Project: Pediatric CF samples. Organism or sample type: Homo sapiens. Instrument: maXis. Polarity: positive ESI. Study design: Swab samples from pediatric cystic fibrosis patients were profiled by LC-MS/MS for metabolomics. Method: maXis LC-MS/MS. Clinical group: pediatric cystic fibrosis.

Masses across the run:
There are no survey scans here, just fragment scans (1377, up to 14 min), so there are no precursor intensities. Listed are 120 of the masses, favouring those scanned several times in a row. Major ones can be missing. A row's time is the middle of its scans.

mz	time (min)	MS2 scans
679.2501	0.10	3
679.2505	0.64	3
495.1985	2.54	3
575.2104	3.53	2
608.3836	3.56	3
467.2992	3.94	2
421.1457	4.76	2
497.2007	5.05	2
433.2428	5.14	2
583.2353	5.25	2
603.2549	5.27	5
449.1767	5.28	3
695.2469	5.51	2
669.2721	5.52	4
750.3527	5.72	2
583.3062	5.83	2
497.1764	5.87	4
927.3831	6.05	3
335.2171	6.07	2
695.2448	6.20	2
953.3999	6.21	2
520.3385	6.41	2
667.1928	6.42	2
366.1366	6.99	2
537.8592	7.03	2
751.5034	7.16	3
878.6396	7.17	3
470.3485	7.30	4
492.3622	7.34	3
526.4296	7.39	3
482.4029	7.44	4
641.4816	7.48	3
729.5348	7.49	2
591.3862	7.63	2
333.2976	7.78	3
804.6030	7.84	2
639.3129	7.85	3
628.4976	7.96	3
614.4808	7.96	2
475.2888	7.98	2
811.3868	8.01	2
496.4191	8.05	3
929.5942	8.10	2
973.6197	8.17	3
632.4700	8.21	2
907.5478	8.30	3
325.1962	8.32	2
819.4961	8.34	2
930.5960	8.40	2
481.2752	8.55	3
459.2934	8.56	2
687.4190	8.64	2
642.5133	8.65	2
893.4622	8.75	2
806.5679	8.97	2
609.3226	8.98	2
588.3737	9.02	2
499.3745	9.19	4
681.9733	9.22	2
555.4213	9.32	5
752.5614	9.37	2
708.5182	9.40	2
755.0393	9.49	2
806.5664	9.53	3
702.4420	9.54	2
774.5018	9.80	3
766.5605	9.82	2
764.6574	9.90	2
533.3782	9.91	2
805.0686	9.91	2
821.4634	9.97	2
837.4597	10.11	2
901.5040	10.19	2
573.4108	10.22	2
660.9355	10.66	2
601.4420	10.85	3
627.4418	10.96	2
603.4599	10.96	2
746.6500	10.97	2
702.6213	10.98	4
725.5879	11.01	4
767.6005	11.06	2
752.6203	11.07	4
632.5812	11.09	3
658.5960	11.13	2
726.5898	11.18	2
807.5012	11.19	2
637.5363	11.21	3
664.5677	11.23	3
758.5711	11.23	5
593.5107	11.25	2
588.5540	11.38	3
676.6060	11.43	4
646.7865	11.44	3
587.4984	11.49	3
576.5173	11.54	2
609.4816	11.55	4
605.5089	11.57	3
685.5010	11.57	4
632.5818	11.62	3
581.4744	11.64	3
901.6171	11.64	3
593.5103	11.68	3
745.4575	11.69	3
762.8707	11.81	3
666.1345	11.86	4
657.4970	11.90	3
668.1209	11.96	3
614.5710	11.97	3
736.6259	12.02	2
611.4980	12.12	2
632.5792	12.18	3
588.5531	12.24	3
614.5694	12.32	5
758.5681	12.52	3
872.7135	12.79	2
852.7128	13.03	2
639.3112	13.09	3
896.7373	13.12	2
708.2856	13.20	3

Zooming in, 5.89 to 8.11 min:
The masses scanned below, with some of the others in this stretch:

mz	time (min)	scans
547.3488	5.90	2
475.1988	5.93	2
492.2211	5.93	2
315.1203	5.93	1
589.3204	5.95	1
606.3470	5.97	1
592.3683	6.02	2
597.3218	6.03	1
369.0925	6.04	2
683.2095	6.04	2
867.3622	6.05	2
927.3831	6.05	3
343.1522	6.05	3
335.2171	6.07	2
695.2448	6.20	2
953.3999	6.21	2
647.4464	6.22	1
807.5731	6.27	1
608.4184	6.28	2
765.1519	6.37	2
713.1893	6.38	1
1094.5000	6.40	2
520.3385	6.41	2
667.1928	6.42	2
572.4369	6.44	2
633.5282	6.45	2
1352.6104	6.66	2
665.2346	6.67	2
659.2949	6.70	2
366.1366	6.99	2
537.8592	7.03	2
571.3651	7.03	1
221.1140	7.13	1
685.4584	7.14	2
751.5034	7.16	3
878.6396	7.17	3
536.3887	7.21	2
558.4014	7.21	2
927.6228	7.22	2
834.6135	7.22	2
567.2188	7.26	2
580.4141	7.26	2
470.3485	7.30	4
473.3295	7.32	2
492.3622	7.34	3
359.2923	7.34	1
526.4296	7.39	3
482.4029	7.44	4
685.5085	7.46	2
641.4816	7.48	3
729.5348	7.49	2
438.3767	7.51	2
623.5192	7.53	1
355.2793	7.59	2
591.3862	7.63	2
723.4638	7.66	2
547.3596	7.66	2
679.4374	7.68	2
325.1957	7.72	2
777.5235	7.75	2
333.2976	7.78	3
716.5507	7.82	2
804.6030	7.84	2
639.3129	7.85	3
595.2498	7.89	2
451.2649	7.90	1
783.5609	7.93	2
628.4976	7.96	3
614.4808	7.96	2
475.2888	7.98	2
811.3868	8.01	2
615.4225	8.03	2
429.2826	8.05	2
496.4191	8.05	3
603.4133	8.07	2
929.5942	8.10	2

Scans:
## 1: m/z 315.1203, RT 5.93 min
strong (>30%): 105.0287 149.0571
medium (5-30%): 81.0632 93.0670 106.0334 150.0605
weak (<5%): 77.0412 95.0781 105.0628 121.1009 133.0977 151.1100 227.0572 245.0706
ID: [M+H]+ of C18H18O5; best candidate, uncertain: Diethylene glycol dibenzoate, O=C(OCCOCCOC(=O)c1ccccc1)c1ccccc1. Much of the strong signal is not assigned to this ion.

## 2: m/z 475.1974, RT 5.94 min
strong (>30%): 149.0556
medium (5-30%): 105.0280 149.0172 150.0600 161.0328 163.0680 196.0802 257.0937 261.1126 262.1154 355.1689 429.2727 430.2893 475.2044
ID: Best ion formula, uncertain: C26H27N4O5+. This scan alone may not settle the call.
Annotated peaks:
149.0556 = C4H9N2O4+

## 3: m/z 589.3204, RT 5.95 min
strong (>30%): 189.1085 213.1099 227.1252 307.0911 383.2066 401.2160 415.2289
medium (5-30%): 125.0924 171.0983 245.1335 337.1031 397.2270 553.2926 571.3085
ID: Ion formula C29H49O12+; adduct and structure open. This scan alone may not settle the call. Much of the strong signal is not assigned to this ion.

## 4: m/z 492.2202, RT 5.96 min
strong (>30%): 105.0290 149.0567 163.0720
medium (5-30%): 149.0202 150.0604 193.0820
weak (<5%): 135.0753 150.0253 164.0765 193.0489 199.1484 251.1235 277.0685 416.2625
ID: Best ion formula, uncertain: C25H34NO9+. This scan alone may not settle the call. Much of the strong signal is not assigned to this ion.

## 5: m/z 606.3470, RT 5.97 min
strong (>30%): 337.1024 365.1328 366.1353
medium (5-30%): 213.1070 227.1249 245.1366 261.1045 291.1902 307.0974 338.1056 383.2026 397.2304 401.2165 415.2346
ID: Best ion formula, uncertain: C29H52NO12+. This scan alone may not settle the call.

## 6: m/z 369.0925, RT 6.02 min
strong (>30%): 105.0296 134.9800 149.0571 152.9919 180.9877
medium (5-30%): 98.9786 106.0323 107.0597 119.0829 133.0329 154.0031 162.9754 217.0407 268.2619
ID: Best ion formula, uncertain: C18H18NaO7+. This scan alone may not settle the call. Much of the strong signal is not assigned to this ion.

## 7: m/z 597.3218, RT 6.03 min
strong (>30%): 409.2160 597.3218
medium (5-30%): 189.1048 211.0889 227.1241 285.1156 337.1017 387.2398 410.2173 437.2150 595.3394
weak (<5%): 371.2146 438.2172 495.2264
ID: Ion formula C29H50NaO11+; adduct and structure open. This scan alone may not settle the call.

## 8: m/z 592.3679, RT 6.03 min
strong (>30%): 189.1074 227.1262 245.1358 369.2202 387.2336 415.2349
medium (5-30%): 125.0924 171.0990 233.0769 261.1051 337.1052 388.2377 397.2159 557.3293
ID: Ion formula C29H54NO11+; adduct and structure open. This scan alone may not settle the call.

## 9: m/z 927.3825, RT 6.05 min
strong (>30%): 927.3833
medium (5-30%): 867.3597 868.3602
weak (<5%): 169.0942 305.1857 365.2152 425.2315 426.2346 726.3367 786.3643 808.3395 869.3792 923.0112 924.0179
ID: Losses from the precursor: C2H4O2 to 867.3597.

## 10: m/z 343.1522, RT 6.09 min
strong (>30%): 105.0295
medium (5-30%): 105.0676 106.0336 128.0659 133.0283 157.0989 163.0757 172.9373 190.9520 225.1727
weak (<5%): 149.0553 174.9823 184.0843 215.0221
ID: Ion formula C20H23O5+; adduct and structure open. Much of the strong signal is not assigned to this ion.

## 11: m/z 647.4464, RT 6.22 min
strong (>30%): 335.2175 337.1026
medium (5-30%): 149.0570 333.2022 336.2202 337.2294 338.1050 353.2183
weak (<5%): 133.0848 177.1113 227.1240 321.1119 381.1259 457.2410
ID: Ion formula C36H64NaO8+; adduct and structure open.
Annotated peaks:
149.0570 = C7H10NaO2+
333.2022 = C18H30NaO4+
335.2175 = C18H32NaO4+

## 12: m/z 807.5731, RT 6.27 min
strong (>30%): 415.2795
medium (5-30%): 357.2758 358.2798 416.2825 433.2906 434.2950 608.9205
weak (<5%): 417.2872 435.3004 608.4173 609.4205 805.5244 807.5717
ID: Ion formula C48H80NaO8+; adduct and structure open. Likely class: Steroids and steroid derivatives.
Annotated peaks:
357.2758 = C22H38NaO2+
415.2795 = C24H40NaO4+
433.2906 = C24H42NaO5+
807.5717 = C48H80NaO8+ (precursor)

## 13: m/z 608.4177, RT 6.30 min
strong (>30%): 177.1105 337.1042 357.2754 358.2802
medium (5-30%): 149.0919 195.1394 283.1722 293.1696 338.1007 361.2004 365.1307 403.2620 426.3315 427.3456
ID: Small ions: 149.0919 C5H13N2O3+.

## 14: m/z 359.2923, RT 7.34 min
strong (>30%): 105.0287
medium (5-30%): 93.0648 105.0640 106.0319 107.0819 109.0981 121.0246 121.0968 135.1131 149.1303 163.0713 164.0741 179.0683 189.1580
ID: Best ion formula, uncertain: C24H39O2+. Much of the strong signal is not assigned to this ion.

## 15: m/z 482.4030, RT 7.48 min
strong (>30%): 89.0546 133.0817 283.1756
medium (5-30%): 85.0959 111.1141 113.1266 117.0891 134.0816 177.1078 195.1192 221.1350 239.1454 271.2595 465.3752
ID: Ion formula C25H56NO7+; adduct and structure open. This scan alone may not settle the call. Much of the strong signal is not assigned to this ion.

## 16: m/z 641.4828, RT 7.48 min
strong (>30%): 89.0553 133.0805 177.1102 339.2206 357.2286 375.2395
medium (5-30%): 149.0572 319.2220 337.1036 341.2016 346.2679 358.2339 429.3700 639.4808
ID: Best ion formula, uncertain: C33H69O11+. This scan alone may not settle the call. Much of the strong signal is not assigned to this ion.

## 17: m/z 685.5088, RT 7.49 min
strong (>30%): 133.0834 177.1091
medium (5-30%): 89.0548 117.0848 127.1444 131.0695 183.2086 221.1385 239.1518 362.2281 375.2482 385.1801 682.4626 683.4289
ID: Best ion formula, uncertain: C35H73O12+. Much of the strong signal is not assigned to this ion.

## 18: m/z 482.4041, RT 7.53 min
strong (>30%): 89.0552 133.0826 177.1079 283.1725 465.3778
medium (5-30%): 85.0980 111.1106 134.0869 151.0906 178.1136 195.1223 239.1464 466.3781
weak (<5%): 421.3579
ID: Ion formula C25H56NO7+; adduct and structure open. This scan alone may not settle the call. Much of the strong signal is not assigned to this ion.

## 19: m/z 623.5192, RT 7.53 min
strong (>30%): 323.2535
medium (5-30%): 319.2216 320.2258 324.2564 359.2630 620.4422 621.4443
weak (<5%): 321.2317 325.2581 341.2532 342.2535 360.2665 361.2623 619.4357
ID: Ion formula C36H72NaO6+; adduct and structure open. Likely class: Fatty Acyls.
Annotated peaks:
323.2535 = C18H36NaO3+

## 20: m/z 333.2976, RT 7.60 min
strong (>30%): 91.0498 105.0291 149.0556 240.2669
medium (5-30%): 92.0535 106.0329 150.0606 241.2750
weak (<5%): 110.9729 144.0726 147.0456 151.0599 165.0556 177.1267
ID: Best ion formula, uncertain: C19H41O4+. This scan alone may not settle the call. Much of the strong signal is not assigned to this ion.

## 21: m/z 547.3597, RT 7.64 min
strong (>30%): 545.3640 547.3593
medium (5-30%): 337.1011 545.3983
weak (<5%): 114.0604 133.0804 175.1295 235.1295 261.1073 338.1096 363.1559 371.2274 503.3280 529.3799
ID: Best ion formula, uncertain: C27H56KO8+. This ion alone may not settle the call.

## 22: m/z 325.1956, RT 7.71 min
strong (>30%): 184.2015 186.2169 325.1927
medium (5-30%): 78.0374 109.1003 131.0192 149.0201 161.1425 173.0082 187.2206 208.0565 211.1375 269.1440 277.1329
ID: Small ions: 109.1003 C8H13+.

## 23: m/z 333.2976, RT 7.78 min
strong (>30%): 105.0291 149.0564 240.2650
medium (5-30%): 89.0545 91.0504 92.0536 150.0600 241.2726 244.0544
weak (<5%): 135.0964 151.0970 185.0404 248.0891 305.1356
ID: Best ion formula, uncertain: C19H41O4+. This scan alone may not settle the call. Much of the strong signal is not assigned to this ion.

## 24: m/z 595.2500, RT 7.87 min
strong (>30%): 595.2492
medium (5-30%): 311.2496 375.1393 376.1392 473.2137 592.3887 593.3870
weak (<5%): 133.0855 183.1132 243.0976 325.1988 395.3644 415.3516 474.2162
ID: Best ion formula, uncertain: C31H40NaO10+.
Annotated peaks:
133.0855 = C6H13O3+
243.0976 = C13H16NaO3+
375.1393 = C18H24NaO7+
595.2492 = C31H40NaO10+ (precursor)

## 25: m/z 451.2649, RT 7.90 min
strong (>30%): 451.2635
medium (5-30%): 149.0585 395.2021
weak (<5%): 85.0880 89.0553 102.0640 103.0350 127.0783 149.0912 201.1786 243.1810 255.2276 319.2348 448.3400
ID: Losses from the precursor: C4H8 to 395.2021. Small ions: 149.0912 C5H13N2O3+.

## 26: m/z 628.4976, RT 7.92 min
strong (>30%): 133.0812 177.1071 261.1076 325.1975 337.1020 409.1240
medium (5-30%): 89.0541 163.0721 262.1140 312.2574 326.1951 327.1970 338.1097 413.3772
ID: Best ion formula, uncertain: C32H70NO10+. The call may need more than this one scan. Much of the strong signal is not assigned to this ion.

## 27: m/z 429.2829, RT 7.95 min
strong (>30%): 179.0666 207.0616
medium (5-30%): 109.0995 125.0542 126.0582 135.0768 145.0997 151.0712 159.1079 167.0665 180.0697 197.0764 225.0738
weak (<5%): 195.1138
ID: Best ion formula, uncertain: C23H41O7+. This scan alone may not settle the call. Much of the strong signal is not assigned to this ion.

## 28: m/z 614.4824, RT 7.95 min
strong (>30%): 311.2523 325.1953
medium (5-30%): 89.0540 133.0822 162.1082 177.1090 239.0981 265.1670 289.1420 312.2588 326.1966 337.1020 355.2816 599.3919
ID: Best ion formula, uncertain: C31H68NO10+. This scan alone may not settle the call.

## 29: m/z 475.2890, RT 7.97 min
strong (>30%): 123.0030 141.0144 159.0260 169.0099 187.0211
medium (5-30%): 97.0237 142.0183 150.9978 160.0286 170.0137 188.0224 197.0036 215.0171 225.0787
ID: Ion formula C24H43O9+; adduct and structure open. This scan alone may not settle the call. Much of the strong signal is not assigned to this ion.

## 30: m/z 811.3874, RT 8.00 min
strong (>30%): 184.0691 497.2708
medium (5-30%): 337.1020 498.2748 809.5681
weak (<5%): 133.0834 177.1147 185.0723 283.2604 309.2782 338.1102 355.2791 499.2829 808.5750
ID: Ion C42H60NaO14+, likely [M+Na]+ of C42H60O14; structure open.

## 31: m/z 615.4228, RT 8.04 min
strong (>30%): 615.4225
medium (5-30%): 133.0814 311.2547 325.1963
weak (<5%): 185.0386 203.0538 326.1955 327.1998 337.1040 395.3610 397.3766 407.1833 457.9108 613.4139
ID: Best ion formula, uncertain: C35H60NaO7+. This ion alone may not settle the call.
Annotated peaks:
203.0538 = C8H11O6+
311.2547 = C17H36NaO3+
325.1963 = C16H30NaO5+
615.4225 = C35H60NaO7+ (precursor)

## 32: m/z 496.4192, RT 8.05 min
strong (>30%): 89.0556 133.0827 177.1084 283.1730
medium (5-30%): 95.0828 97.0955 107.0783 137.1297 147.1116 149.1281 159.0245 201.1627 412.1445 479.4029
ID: Best ion formula, uncertain: C26H58NO7+. Much of the strong signal is not assigned to this ion.

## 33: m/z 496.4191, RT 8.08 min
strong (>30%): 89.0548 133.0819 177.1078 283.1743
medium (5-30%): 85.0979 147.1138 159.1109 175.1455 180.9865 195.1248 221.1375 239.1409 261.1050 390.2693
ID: Ion C26H58NO7+, likely [M+NH4]+ of C26H54O7; structure open. Much of the strong signal is not assigned to this ion.

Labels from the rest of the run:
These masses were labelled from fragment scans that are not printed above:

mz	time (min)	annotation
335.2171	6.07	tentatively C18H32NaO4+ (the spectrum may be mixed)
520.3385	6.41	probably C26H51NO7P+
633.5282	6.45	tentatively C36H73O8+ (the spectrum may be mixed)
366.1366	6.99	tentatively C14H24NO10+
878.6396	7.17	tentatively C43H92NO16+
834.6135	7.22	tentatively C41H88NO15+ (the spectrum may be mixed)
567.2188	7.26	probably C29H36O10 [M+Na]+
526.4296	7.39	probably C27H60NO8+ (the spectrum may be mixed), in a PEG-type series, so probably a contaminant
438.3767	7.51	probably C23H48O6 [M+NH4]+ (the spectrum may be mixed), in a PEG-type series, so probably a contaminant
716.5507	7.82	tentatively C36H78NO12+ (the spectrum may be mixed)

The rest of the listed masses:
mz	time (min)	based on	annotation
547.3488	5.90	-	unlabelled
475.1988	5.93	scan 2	tentatively C26H27N4O5+
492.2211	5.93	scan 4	tentatively C25H34NO9+ (the spectrum may be mixed)
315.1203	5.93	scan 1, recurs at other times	tentatively Diethylene glycol dibenzoate, C18H18O5 [M+H]+ (the spectrum may be mixed), usually a lab contaminant (perhaps background, or a peak's tail)
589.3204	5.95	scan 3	probably C29H49O12+ (the spectrum may be mixed)
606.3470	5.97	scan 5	tentatively C29H52NO12+
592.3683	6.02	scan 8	probably C29H54NO11+
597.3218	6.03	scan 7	probably C29H50NaO11+
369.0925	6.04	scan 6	tentatively C18H18NaO7+ (the spectrum may be mixed)
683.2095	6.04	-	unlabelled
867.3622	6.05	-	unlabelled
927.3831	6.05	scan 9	unlabelled
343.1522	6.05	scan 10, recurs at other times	probably C20H23O5+ (the spectrum may be mixed) (perhaps background, or a peak's tail)
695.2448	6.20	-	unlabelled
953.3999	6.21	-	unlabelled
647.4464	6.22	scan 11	C36H64NaO8+
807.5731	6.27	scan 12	C48H80NaO8+
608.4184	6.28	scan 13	unlabelled
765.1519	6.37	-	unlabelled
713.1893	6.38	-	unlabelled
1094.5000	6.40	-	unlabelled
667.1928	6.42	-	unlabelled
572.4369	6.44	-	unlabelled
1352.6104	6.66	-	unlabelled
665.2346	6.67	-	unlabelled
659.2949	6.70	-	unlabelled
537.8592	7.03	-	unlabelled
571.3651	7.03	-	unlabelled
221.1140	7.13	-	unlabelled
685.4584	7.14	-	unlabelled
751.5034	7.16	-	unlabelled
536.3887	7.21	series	likely a PEG-type polymer or detergent, one of a series 44.026 Da apart in neutral mass
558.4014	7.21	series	likely a PEG-type polymer or detergent, one of a series 44.026 Da apart in neutral mass
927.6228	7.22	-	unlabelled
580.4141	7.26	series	likely a PEG-type polymer or detergent, one of a series 44.026 Da apart in neutral mass
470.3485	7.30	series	likely a PEG-type polymer or detergent, one of a series 44.026 Da apart in neutral mass
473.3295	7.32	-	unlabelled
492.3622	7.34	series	likely a PEG-type polymer or detergent, one of a series 44.026 Da apart in neutral mass
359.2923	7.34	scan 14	tentatively C24H39O2+ (the spectrum may be mixed)
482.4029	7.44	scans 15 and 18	probably C25H56NO7+ (the spectrum may be mixed), in a PEG-type series, so probably a contaminant
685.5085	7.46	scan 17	tentatively C35H73O12+ (the spectrum may be mixed)
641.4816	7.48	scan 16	tentatively C33H69O11+ (the spectrum may be mixed)
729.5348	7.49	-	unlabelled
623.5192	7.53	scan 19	C36H72NaO6+
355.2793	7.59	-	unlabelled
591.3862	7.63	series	likely a PEG-type polymer or detergent, one of a series 44.026 Da apart in neutral mass
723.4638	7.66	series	likely a PEG-type polymer or detergent, one of a series 44.026 Da apart in neutral mass
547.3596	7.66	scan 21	tentatively C27H56KO8+, in a PEG-type series, so probably a contaminant
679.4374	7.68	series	likely a PEG-type polymer or detergent, one of a series 44.026 Da apart in neutral mass
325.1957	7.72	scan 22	unlabelled
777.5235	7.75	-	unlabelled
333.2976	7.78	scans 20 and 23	tentatively C19H41O4+ (the spectrum may be mixed)
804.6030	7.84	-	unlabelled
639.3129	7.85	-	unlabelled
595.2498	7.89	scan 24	tentatively C31H40NaO10+
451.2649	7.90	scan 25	unlabelled
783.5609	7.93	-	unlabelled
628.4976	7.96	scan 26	tentatively C32H70NO10+ (the spectrum may be mixed)
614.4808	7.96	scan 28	tentatively C31H68NO10+
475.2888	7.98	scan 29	probably C24H43O9+ (the spectrum may be mixed)
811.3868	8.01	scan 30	probably C42H60O14 [M+Na]+
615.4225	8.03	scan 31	tentatively C35H60NaO7+
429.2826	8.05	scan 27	tentatively C23H41O7+ (the spectrum may be mixed)
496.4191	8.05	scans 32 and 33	probably C26H54O7 [M+NH4]+ (the spectrum may be mixed)
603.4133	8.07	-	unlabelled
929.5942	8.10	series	likely a PEG-type polymer or detergent, one of a series 44.026 Da apart in neutral mass